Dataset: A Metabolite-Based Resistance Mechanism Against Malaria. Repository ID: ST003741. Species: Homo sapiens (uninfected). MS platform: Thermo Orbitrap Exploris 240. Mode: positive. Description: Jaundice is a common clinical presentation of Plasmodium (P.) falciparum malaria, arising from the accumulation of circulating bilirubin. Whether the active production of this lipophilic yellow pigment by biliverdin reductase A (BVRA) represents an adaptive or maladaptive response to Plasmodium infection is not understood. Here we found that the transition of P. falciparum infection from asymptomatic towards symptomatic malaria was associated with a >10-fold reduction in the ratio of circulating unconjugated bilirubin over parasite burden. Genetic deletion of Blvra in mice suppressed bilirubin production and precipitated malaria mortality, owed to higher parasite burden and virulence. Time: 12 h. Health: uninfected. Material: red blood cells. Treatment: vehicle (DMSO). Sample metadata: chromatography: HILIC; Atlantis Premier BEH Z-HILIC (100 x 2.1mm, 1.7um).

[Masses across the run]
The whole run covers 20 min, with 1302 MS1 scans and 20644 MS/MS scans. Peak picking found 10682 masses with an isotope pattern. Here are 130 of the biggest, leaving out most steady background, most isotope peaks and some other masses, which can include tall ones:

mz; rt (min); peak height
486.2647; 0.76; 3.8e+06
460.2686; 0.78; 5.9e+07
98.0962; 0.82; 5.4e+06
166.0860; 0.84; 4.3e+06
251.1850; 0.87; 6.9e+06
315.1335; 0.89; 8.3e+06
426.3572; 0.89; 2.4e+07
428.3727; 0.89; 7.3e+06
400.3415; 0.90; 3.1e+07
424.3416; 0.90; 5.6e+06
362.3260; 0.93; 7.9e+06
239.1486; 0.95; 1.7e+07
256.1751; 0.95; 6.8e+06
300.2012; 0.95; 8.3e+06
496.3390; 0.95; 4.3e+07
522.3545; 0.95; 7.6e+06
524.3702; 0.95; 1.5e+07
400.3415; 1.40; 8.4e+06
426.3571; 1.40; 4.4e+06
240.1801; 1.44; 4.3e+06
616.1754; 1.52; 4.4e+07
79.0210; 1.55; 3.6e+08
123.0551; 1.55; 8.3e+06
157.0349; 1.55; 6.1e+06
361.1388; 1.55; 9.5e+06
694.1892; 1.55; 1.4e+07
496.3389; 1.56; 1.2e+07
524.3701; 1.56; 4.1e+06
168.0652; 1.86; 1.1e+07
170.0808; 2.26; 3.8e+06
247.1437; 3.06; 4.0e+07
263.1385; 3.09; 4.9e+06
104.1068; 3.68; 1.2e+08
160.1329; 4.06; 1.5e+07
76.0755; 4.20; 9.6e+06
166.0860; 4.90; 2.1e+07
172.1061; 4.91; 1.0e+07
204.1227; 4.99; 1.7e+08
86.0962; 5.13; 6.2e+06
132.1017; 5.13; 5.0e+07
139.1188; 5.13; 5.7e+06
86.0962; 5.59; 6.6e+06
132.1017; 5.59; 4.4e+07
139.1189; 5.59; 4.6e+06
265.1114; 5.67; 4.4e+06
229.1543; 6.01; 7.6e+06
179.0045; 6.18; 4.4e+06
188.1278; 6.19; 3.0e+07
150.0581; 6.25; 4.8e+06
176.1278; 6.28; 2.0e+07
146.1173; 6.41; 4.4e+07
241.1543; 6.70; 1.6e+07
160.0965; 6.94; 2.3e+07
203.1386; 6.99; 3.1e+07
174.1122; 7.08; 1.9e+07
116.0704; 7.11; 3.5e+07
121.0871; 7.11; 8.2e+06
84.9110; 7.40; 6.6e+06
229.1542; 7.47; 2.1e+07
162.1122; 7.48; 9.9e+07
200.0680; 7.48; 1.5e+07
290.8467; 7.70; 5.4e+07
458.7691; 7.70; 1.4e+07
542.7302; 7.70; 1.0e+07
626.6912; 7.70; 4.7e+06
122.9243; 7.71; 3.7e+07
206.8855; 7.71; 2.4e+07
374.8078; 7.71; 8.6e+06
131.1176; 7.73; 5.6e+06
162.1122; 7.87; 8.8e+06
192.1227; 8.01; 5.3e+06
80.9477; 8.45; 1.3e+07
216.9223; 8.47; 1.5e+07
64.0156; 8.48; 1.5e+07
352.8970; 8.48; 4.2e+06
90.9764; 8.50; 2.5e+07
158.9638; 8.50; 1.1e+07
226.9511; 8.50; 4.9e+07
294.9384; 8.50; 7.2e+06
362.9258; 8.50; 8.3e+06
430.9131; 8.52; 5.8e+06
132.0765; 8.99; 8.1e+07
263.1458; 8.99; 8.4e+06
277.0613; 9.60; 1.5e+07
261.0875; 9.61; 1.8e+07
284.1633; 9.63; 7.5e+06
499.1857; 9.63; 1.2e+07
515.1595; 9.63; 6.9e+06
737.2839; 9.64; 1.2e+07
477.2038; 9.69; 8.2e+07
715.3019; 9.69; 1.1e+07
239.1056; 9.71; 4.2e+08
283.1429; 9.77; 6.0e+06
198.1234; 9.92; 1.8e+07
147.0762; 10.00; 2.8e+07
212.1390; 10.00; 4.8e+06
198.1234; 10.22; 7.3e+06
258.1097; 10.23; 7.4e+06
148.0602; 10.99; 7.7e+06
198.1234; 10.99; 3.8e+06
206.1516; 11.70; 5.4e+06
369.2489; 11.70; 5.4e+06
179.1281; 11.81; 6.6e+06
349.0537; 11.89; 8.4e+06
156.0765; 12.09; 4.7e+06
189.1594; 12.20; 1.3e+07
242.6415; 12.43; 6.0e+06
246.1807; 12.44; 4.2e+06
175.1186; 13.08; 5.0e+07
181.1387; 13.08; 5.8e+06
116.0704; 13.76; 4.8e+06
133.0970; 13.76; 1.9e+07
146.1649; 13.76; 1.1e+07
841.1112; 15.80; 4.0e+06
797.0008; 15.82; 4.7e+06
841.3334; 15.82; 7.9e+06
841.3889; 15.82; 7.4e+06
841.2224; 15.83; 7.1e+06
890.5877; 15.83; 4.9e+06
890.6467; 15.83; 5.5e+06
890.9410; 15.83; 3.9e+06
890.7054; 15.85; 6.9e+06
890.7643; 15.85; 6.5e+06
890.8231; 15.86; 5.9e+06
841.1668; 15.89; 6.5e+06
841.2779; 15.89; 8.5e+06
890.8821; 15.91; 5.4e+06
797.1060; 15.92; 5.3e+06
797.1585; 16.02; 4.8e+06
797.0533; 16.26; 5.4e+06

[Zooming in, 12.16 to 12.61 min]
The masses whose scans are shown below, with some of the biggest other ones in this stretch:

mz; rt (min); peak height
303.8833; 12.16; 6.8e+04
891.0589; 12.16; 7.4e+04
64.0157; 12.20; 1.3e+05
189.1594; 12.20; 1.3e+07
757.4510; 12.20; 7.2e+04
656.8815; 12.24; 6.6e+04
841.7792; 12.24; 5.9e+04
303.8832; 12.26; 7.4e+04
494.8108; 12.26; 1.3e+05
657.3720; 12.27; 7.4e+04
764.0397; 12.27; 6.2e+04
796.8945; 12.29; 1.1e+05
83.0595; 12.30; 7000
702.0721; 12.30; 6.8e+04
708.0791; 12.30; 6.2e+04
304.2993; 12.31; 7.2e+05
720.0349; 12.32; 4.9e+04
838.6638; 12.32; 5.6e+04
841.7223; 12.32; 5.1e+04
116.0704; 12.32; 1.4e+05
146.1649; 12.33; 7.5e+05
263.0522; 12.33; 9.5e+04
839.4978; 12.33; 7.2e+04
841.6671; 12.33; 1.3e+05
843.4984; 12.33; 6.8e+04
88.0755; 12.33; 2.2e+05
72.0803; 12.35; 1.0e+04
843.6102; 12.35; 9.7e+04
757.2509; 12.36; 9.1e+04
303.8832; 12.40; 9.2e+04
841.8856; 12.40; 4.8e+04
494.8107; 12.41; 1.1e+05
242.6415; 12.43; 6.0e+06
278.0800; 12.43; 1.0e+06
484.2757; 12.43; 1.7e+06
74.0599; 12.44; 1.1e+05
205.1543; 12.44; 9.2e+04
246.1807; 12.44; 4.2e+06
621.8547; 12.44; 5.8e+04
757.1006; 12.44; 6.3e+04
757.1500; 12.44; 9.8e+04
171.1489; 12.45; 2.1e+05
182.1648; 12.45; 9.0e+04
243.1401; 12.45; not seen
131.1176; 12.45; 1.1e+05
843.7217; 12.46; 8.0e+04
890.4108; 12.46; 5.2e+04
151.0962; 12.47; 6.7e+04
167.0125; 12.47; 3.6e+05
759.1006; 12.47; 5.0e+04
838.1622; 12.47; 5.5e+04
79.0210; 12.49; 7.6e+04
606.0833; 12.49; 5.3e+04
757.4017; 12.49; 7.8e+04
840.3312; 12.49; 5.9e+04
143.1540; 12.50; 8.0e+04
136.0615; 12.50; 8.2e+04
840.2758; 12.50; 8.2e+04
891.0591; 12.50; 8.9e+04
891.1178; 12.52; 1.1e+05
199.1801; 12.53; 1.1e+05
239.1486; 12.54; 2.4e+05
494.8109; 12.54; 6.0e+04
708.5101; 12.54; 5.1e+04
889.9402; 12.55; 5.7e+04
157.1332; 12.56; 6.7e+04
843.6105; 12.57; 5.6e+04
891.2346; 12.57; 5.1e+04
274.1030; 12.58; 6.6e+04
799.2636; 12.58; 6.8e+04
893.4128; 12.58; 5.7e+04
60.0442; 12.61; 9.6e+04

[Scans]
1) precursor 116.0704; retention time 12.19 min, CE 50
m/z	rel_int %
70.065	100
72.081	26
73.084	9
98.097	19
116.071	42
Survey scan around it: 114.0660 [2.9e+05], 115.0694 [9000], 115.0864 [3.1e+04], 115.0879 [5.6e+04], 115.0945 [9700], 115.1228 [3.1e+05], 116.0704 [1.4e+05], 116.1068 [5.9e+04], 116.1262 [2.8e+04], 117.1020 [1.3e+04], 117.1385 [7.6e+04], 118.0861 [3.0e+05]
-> Best structure, with high confidence: Proline, O=C(O)C1CCCN1 (C5H9NO2, [M+H]+). Class: Carboxylic acids and derivatives.
Annotated peaks:
  116.071 precursor
  72.081 C4H10N+ loss of CO2
  70.065 C4H8N+ pyrrolinium (proline/pyrrolidine immonium)
Structure candidates for C5H9NO2 [M+H]+, most likely first:
  Proline, O=C(O)C1CCCN1 (0.94)
  not listed (0.06)

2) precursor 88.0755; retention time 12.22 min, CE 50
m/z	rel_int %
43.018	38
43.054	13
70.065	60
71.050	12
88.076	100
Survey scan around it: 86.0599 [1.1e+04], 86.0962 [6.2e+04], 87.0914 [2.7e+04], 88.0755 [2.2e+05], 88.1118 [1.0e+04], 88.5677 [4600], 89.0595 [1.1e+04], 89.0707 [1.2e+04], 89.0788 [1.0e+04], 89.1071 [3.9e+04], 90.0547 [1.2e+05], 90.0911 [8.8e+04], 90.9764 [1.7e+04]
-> Likely formula C4H9NO ([M+H]+, ion C4H10NO+).
Annotated peaks:
  88.076 precursor
  71.050 C4H7O+ loss of NH3
  70.065 C4H8N+ loss of H2O
  43.054 C3H7+ loss of CH3NO
  43.018 C2H3O+ loss of C2H7N

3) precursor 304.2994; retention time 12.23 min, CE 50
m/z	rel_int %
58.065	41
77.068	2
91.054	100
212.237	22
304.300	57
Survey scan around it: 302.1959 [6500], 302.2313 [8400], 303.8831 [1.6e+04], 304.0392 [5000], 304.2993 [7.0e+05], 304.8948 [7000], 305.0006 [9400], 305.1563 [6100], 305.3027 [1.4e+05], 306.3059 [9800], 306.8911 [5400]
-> [M]+ of C21H38N: Benzododecinium, CCCCCCCCCCCC[N+](C)(C)Cc1ccccc1, or an isomer much like it. Class: Benzene and substituted derivatives.
Annotated peaks:
  304.300 precursor
  212.237 C14H30N+ loss of C7H8
  91.054 C7H7+
  58.065 C3H8N+

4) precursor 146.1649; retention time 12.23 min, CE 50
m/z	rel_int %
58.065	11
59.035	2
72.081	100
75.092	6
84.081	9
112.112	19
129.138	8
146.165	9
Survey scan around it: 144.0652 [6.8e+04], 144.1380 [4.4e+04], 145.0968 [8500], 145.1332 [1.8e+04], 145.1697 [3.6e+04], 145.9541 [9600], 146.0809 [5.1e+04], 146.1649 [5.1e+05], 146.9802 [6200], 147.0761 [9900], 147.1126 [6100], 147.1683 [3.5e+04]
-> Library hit: spermidine; C7H19N3; [M+H]+; NCCCCNCCCN. Class: Organic nitrogen compounds / Organonitrogen compounds.
Annotated peaks:
  146.165 precursor
  129.138 C7H17N2+ loss of NH3
  75.092 C3H11N2+ loss of C4H9N
  72.081 C4H10N+ from *CCCCN
  58.065 C3H8N+ loss of C4H12N2

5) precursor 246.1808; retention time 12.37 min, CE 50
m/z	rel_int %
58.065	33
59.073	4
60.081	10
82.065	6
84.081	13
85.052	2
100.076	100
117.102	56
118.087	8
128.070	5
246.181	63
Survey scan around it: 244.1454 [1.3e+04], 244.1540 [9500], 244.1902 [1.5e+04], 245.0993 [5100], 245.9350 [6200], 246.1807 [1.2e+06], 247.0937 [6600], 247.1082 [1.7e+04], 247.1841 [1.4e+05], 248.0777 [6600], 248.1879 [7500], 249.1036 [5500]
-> Ion formula C11H24N3O3+; adduct and structure open. Class: Carboxylic acids and derivatives.
Annotated peaks:
  246.181 precursor
  128.070 C6H10NO2+ loss of C5H14N2O
  118.087 C5H12NO2+ loss of C6H12N2O
  117.102 C5H13N2O+ loss of C6H11NO2
  100.076 C5H10NO+ loss of C6H14N2O2
  84.081 C5H10N+ loss of C6H14N2O3
  82.065 C5H8N+ loss of C6H16N2O3
  60.081 C3H10N+ loss of C8H14N2O3
  58.065 C3H8N+ loss of C8H16N2O3
Structure candidates for C11H24N3O3 [M]+, most likely first:
  C[N+](C)(C)CC(=O)NCCCCC(N)C(=O)O (0.22)
  C[N+](C)(C)CC(=O)NC(CCCCN)C(=O)O (in silico) (0.12)
  not listed (0.66)

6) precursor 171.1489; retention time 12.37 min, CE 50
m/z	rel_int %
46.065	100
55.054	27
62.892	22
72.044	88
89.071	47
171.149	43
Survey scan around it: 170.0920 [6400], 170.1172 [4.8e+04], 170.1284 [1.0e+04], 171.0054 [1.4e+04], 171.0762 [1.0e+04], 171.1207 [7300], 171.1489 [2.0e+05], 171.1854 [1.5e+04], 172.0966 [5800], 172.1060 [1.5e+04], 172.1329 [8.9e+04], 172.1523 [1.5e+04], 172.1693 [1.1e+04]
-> Likely formula C9H18N2O ([M+H]+, ion C9H19N2O+). Class: Organic carbonic acids and derivatives.
Annotated peaks:
  171.149 precursor
  89.071 C3H9N2O+ loss of C6H10
  72.044 C3H6NO+ loss of C6H13N
  55.054 C4H7+ loss of C5H12N2O
  46.065 C2H8N+ loss of C7H11NO
Structure candidates for C9H18N2O [M+H]+, most likely first:
  3-Cyclohexyl-1,1-dimethylurea, CN(C)C(=O)NC1CCCCC1 (0.31)
  not listed (0.69)

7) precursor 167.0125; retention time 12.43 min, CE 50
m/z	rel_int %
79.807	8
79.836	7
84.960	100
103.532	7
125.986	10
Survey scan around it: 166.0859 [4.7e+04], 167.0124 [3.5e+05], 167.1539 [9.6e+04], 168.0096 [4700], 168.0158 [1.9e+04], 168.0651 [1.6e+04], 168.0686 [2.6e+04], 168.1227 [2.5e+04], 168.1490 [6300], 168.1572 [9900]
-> Likely inorganic or metal-containing ion. This scan alone may not settle the call.

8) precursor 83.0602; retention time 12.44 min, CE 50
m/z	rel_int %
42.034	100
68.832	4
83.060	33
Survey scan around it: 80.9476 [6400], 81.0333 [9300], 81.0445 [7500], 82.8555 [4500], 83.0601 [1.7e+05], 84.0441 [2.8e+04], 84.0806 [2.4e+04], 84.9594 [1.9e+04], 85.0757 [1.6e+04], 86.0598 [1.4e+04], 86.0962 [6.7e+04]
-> Ion formula C4H7N2+; adduct and structure open. This scan alone may not settle the call.
Annotated peaks:
  83.060 precursor
  42.034 C2H4N+ loss of C2H3N

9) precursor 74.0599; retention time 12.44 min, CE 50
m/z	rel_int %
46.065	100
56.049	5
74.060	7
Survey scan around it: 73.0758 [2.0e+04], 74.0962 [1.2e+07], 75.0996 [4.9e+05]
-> Tentatively Dimethylformamide, CN(C)C=O (C3H7NO, [M+H]+). The spectrum may be mixed.
Annotated peaks:
  74.060 precursor
  56.049 C3H6N+ loss of H2O
  46.065 C2H8N+ loss of CO
Structure candidates for C3H7NO [M+H]+, most likely first:
  Dimethylformamide, CN(C)C=O (0.53)
  N-Methylacetamide, CNC(C)=O (0.13)
  Aminoacetone, CC(=O)CN (0.04)
  Propanamide, CCC(N)=O (0.03)
  not listed (0.27)

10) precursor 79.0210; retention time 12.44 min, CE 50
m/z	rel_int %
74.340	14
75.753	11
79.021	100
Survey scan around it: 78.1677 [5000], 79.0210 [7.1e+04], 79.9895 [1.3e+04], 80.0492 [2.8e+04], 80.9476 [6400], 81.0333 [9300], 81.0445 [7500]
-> Ion formula C2H7OS+; adduct and structure open. This scan alone may not settle the call.

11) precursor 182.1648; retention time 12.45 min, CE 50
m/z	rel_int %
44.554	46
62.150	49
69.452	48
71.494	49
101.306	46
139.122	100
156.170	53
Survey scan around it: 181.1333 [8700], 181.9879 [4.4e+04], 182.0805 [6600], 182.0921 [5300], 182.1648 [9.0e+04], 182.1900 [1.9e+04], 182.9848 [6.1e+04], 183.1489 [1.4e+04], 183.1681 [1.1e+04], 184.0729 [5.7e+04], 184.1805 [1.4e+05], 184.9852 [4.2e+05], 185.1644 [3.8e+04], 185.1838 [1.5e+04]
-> Ion formula C10H20N3+; adduct and structure open. This scan alone may not settle the call. Some main peaks are unassigned, so the spectrum may be mixed.

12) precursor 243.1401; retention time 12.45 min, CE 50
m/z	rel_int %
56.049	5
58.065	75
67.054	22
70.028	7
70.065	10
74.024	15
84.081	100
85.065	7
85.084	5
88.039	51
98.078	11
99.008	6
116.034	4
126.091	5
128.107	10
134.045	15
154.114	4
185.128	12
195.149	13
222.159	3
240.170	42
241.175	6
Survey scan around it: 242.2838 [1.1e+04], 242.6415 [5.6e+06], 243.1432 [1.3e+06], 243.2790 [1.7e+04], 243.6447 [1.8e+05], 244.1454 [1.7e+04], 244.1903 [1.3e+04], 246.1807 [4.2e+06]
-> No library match. No confident formula. Fragments with one fitting formula: 85.065 C5H9O+, 67.054 C5H7+.

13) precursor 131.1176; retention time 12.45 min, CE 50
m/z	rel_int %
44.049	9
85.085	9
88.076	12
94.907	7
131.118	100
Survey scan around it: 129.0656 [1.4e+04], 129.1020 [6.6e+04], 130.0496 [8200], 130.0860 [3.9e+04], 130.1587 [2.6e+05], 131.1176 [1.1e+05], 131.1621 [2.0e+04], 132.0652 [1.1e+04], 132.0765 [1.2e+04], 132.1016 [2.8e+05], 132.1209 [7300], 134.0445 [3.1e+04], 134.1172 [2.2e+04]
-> Likely formula C6H14N2O ([M+H]+, ion C6H15N2O+).
Annotated peaks:
  131.118 precursor
  88.076 C4H10NO+ loss of C2H5N
  44.049 C2H6N+ loss of C4H9NO

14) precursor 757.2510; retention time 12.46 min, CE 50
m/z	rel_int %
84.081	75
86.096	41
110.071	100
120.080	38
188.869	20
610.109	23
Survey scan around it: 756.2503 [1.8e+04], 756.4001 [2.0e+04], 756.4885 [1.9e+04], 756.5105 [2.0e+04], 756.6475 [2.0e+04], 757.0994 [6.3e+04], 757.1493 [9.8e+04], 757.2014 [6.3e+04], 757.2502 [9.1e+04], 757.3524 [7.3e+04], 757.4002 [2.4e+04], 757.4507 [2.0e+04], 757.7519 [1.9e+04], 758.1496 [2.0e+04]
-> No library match. No confident formula. Fragments with one fitting formula: 120.080 C8H10N+, 110.071 C5H8N3+, 86.096 C5H12N+, 84.081 C5H10N+. Commonly read as 120.080 (phenylalanine immonium), 110.071 (histidine immonium), 86.096 (leucine or isoleucine immonium), though other structures fit. The spectrum may be mixed.

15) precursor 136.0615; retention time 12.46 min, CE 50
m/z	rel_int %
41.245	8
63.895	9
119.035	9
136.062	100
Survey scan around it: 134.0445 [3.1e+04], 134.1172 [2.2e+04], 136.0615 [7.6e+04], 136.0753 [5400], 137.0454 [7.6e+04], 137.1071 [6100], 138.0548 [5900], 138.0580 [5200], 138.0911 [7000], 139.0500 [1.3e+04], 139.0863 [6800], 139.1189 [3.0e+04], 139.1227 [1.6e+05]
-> Ion formula C5H6N5+; adduct and structure open. This scan alone may not settle the call.

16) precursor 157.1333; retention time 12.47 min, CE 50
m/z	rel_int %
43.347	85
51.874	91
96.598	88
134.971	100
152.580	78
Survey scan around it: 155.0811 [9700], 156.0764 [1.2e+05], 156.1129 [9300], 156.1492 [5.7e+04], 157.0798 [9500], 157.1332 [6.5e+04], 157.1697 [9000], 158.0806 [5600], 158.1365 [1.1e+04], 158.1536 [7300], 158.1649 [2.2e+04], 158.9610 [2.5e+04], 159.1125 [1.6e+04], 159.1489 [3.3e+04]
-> Ion formula C8H17N2O+; adduct and structure open. This scan alone may not settle the call. Some main peaks are unassigned, so the spectrum may be mixed.

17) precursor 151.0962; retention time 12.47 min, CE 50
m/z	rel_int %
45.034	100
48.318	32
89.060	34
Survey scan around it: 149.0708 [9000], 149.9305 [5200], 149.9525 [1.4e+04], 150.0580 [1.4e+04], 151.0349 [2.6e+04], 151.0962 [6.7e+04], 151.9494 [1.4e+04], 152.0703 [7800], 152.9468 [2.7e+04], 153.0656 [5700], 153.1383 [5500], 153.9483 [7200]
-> Likely formula C6H14O4 ([M+H]+, ion C6H15O4+).
Annotated peaks:
  89.060 C4H9O2+ loss of C2H6O2
  45.034 C2H5O+ loss of C4H10O3
Structure candidates for C6H14O4 [M+H]+, most likely first:
  Triethylene glycol, OCCOCCOCCO (0.38)
  1-[1-(1-hydroxyethoxy)ethoxy]ethanol, CC(O)OC(C)OC(C)O (0.05)
  not listed (0.57)

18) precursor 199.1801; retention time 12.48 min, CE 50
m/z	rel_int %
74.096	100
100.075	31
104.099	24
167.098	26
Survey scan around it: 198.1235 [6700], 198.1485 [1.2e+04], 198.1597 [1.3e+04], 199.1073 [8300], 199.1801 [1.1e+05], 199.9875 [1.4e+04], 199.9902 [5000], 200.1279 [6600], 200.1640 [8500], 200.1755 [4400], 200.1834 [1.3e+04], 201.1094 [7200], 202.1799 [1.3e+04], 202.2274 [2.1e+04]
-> Tentative composition C11H23N2O+. Class: Organic carbonic acids and derivatives.
Annotated peaks:
  100.075 C5H10NO+ loss of C6H13N
  74.096 C4H12N+ loss of C7H11NO
Structure candidates for C11H22N2O [M+H]+, most likely first:
  3-cyclohexyl-1,1-diethylurea, CCN(CC)C(=O)NC1CCCCC1 (0.30)
  not listed (0.70)

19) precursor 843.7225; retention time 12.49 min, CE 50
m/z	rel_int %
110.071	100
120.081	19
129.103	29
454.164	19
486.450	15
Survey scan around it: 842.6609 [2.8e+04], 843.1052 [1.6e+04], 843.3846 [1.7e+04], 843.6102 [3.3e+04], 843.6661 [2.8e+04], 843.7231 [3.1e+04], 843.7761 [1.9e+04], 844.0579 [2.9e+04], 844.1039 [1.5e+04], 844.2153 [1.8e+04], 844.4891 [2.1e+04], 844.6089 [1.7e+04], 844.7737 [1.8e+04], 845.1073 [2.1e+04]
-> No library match. No confident formula. Fragments with one fitting formula: 120.081 C8H10N+, 110.071 C5H8N3+. Commonly read as 120.081 (phenylalanine immonium), 110.071 (histidine immonium), though other structures fit. The spectrum may be mixed.

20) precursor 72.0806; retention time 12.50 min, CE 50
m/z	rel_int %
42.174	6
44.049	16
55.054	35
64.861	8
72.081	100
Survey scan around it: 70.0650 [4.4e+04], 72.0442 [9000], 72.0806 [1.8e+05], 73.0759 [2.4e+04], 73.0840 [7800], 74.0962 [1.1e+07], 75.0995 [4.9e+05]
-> Likely formula C4H9N ([M+H]+, ion C4H10N+).
Annotated peaks:
  72.081 precursor
  55.054 C4H7+ loss of NH3
  44.049 C2H6N+ loss of C2H4
Structure candidates, most likely first:
  Pyrrolidine, C1CCNC1 as [M+H]+ (0.22)
  1-aminobutan-2-ol, CCC(O)CN as [M+H-H2O]+ (0.03)
  not listed (0.75)

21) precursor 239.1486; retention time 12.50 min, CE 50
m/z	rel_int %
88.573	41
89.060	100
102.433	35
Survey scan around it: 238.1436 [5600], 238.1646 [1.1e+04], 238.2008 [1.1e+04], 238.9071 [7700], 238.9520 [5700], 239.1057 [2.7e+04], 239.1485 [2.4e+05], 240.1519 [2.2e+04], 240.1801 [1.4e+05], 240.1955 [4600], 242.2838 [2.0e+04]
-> Likely formula C10H22O6 ([M+H]+, ion C10H23O6+). This scan alone may not settle the call.
Annotated peaks:
  89.060 C4H9O2+ loss of C6H14O4
Structure candidates for C10H22O6 [M+H]+, most likely first:
  pentaethylene glycol, OCCOCCOCCOCCOCCO (0.47)
  not listed (0.53)

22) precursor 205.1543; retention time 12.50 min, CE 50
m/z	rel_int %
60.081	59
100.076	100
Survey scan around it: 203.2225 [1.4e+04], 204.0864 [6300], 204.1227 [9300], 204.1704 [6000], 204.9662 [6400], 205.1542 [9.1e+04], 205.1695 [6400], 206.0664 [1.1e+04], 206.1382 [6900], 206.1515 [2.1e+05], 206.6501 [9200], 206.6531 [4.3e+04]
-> Ion formula C9H21N2O3+; adduct and structure open.
Annotated peaks:
  100.076 C5H10NO+ loss of C4H11NO2
  60.081 C3H10N+ loss of C6H11NO3

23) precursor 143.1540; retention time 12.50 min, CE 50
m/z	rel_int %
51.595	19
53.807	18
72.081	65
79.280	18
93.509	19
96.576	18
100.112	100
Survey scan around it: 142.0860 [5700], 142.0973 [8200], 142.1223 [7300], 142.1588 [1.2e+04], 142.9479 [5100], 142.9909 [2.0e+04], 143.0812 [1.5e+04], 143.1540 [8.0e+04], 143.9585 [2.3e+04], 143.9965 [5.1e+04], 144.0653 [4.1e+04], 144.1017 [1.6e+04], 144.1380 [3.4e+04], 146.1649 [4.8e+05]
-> Ion formula C8H19N2+; adduct and structure open.
Annotated peaks:
  100.112 C6H14N+ loss of C2H5N
  72.081 C4H10N+ loss of C4H9N

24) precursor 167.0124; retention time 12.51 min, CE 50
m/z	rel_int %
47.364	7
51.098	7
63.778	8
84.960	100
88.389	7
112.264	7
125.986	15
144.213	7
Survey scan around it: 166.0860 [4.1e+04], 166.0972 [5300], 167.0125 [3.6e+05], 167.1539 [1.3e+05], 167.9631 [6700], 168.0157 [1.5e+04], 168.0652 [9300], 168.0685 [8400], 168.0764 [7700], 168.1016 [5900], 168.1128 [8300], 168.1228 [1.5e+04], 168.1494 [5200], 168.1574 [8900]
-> Likely inorganic or metal-containing ion. This scan alone may not settle the call.

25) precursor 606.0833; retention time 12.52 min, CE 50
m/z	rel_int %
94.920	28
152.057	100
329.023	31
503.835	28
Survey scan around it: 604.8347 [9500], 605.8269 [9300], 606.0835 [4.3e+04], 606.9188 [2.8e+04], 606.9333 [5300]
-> Likely Guanosine diphosphate mannose, Nc1nc2c(ncn2C2OC(COP(=O)(O)OP(=O)(O)OC3OC(CO)C(O)C(O)C3O)C(O)C2O)c(=O)[nH]1 or a close isomer (C16H25N5O16P2, [M+H]+). Class: Purine nucleotides.
Annotated peaks:
  152.057 C5H6N5O+
Structure candidates for C16H25N5O16P2 [M+H]+, most likely first:
  Guanosine diphosphate mannose, Nc1nc2c(ncn2C2OC(COP(=O)(O)OP(=O)(O)OC3OC(CO)C(O)C(O)C3O)C(O)C2O)c(=O)[nH]1 (0.49)
  NC1=NC(=O)C2N=CN(C3OC(COP(=O)(O)OP(=O)(O)OC4OC(CO)C(O)C(O)C4O)C(O)C3O)C2=N1 (0.08)
  Nc1nc2c(ncn2C2OC(COP(=O)(OC(CO)C(O)C(O)C(O)C=O)OP(=O)(O)O)C(O)C2O)c(=O)[nH]1 (0.06)
  Nc1nc2c(ncn2C2OC(C(OP(=O)(O)OP(=O)(O)O)C3OC(CO)C(O)C(O)C3O)C(O)C2O)c(=O)[nH]1 (0.03)
  not listed (0.34)

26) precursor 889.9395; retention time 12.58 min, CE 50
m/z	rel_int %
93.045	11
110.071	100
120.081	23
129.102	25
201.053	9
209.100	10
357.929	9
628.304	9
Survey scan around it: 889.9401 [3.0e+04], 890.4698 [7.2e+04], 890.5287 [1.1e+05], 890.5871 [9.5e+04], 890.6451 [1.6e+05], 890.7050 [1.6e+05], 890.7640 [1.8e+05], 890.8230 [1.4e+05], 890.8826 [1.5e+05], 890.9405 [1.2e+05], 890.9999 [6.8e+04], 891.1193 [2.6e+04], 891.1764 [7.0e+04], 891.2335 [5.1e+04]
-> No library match. No confident formula. Fragments with one fitting formula: 129.102 C6H13N2O+, 120.081 C8H10N+, 110.071 C5H8N3+, 93.045 C5H5N2+. Commonly read as 120.081 (phenylalanine immonium), 110.071 (histidine immonium), though other structures fit. The spectrum may be mixed.

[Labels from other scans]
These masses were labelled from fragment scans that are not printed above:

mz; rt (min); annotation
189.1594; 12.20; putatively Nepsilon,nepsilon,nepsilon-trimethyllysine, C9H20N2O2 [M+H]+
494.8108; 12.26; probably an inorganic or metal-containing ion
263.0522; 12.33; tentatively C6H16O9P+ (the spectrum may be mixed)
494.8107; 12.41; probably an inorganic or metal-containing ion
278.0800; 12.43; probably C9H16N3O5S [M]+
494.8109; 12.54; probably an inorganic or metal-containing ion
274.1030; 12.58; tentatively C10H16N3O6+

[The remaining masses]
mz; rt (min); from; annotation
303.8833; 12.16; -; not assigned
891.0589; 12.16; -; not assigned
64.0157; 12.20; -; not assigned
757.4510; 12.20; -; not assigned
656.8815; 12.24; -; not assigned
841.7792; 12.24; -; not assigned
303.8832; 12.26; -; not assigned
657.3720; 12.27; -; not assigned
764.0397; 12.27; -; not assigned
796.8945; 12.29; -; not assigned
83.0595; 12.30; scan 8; probably C4H7N2+
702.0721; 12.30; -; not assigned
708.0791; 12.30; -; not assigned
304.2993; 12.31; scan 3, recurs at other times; Benzododecinium or an isomer, C21H38N [M]+, usually a lab contaminant (perhaps background, or a peak's tail)
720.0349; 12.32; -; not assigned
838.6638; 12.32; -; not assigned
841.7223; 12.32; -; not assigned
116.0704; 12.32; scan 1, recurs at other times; Proline, C5H9NO2 [M+H]+ (perhaps background, or a peak's tail)
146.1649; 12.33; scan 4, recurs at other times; putatively spermidine, C7H19N3 [M+H]+ (perhaps background, or a peak's tail)
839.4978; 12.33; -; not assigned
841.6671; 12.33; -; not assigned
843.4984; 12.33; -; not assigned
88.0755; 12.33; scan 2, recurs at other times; probably C4H9NO [M+H]+ (perhaps background, or a peak's tail)
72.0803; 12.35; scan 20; probably C4H9N [M+H]+
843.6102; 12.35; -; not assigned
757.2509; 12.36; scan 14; not assigned
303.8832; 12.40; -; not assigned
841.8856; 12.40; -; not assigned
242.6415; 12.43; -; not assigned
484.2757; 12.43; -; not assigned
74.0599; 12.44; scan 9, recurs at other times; tentatively Dimethylformamide, C3H7NO [M+H]+ (the spectrum may be mixed), usually a lab contaminant (perhaps background, or a peak's tail)
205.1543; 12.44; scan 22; C9H21N2O3+
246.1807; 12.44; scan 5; C11H24N3O3+
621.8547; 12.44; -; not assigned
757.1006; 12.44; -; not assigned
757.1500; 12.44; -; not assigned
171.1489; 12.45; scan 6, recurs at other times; probably C9H18N2O [M+H]+ (perhaps background, or a peak's tail)
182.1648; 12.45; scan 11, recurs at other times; probably C10H20N3+ (the spectrum may be mixed) (perhaps background, or a peak's tail)
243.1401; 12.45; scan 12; not assigned
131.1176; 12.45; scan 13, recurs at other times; probably C6H14N2O [M+H]+ (perhaps background, or a peak's tail)
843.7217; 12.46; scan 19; not assigned
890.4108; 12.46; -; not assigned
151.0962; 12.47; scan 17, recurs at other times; probably C6H14O4 [M+H]+ (perhaps background, or a peak's tail)
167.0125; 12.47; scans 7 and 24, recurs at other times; probably an inorganic or metal-containing ion (perhaps background, or a peak's tail)
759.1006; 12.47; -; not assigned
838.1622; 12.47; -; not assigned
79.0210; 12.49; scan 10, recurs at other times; probably C2H7OS+ (perhaps background, or a peak's tail)
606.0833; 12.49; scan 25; likely Guanosine diphosphate mannose or an isomer, C16H25N5O16P2 [M+H]+
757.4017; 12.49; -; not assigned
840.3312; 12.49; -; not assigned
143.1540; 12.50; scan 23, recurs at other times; C8H19N2+ (perhaps background, or a peak's tail)
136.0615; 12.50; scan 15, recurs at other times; probably C5H6N5+ (perhaps background, or a peak's tail)
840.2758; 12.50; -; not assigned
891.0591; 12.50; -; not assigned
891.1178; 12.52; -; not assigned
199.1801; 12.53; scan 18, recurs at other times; tentatively C11H23N2O+ (perhaps background, or a peak's tail)
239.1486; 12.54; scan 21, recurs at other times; probably C10H22O6 [M+H]+ (perhaps background, or a peak's tail)
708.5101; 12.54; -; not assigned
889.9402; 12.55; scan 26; not assigned
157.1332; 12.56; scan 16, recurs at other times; probably C8H17N2O+ (the spectrum may be mixed) (perhaps background, or a peak's tail)
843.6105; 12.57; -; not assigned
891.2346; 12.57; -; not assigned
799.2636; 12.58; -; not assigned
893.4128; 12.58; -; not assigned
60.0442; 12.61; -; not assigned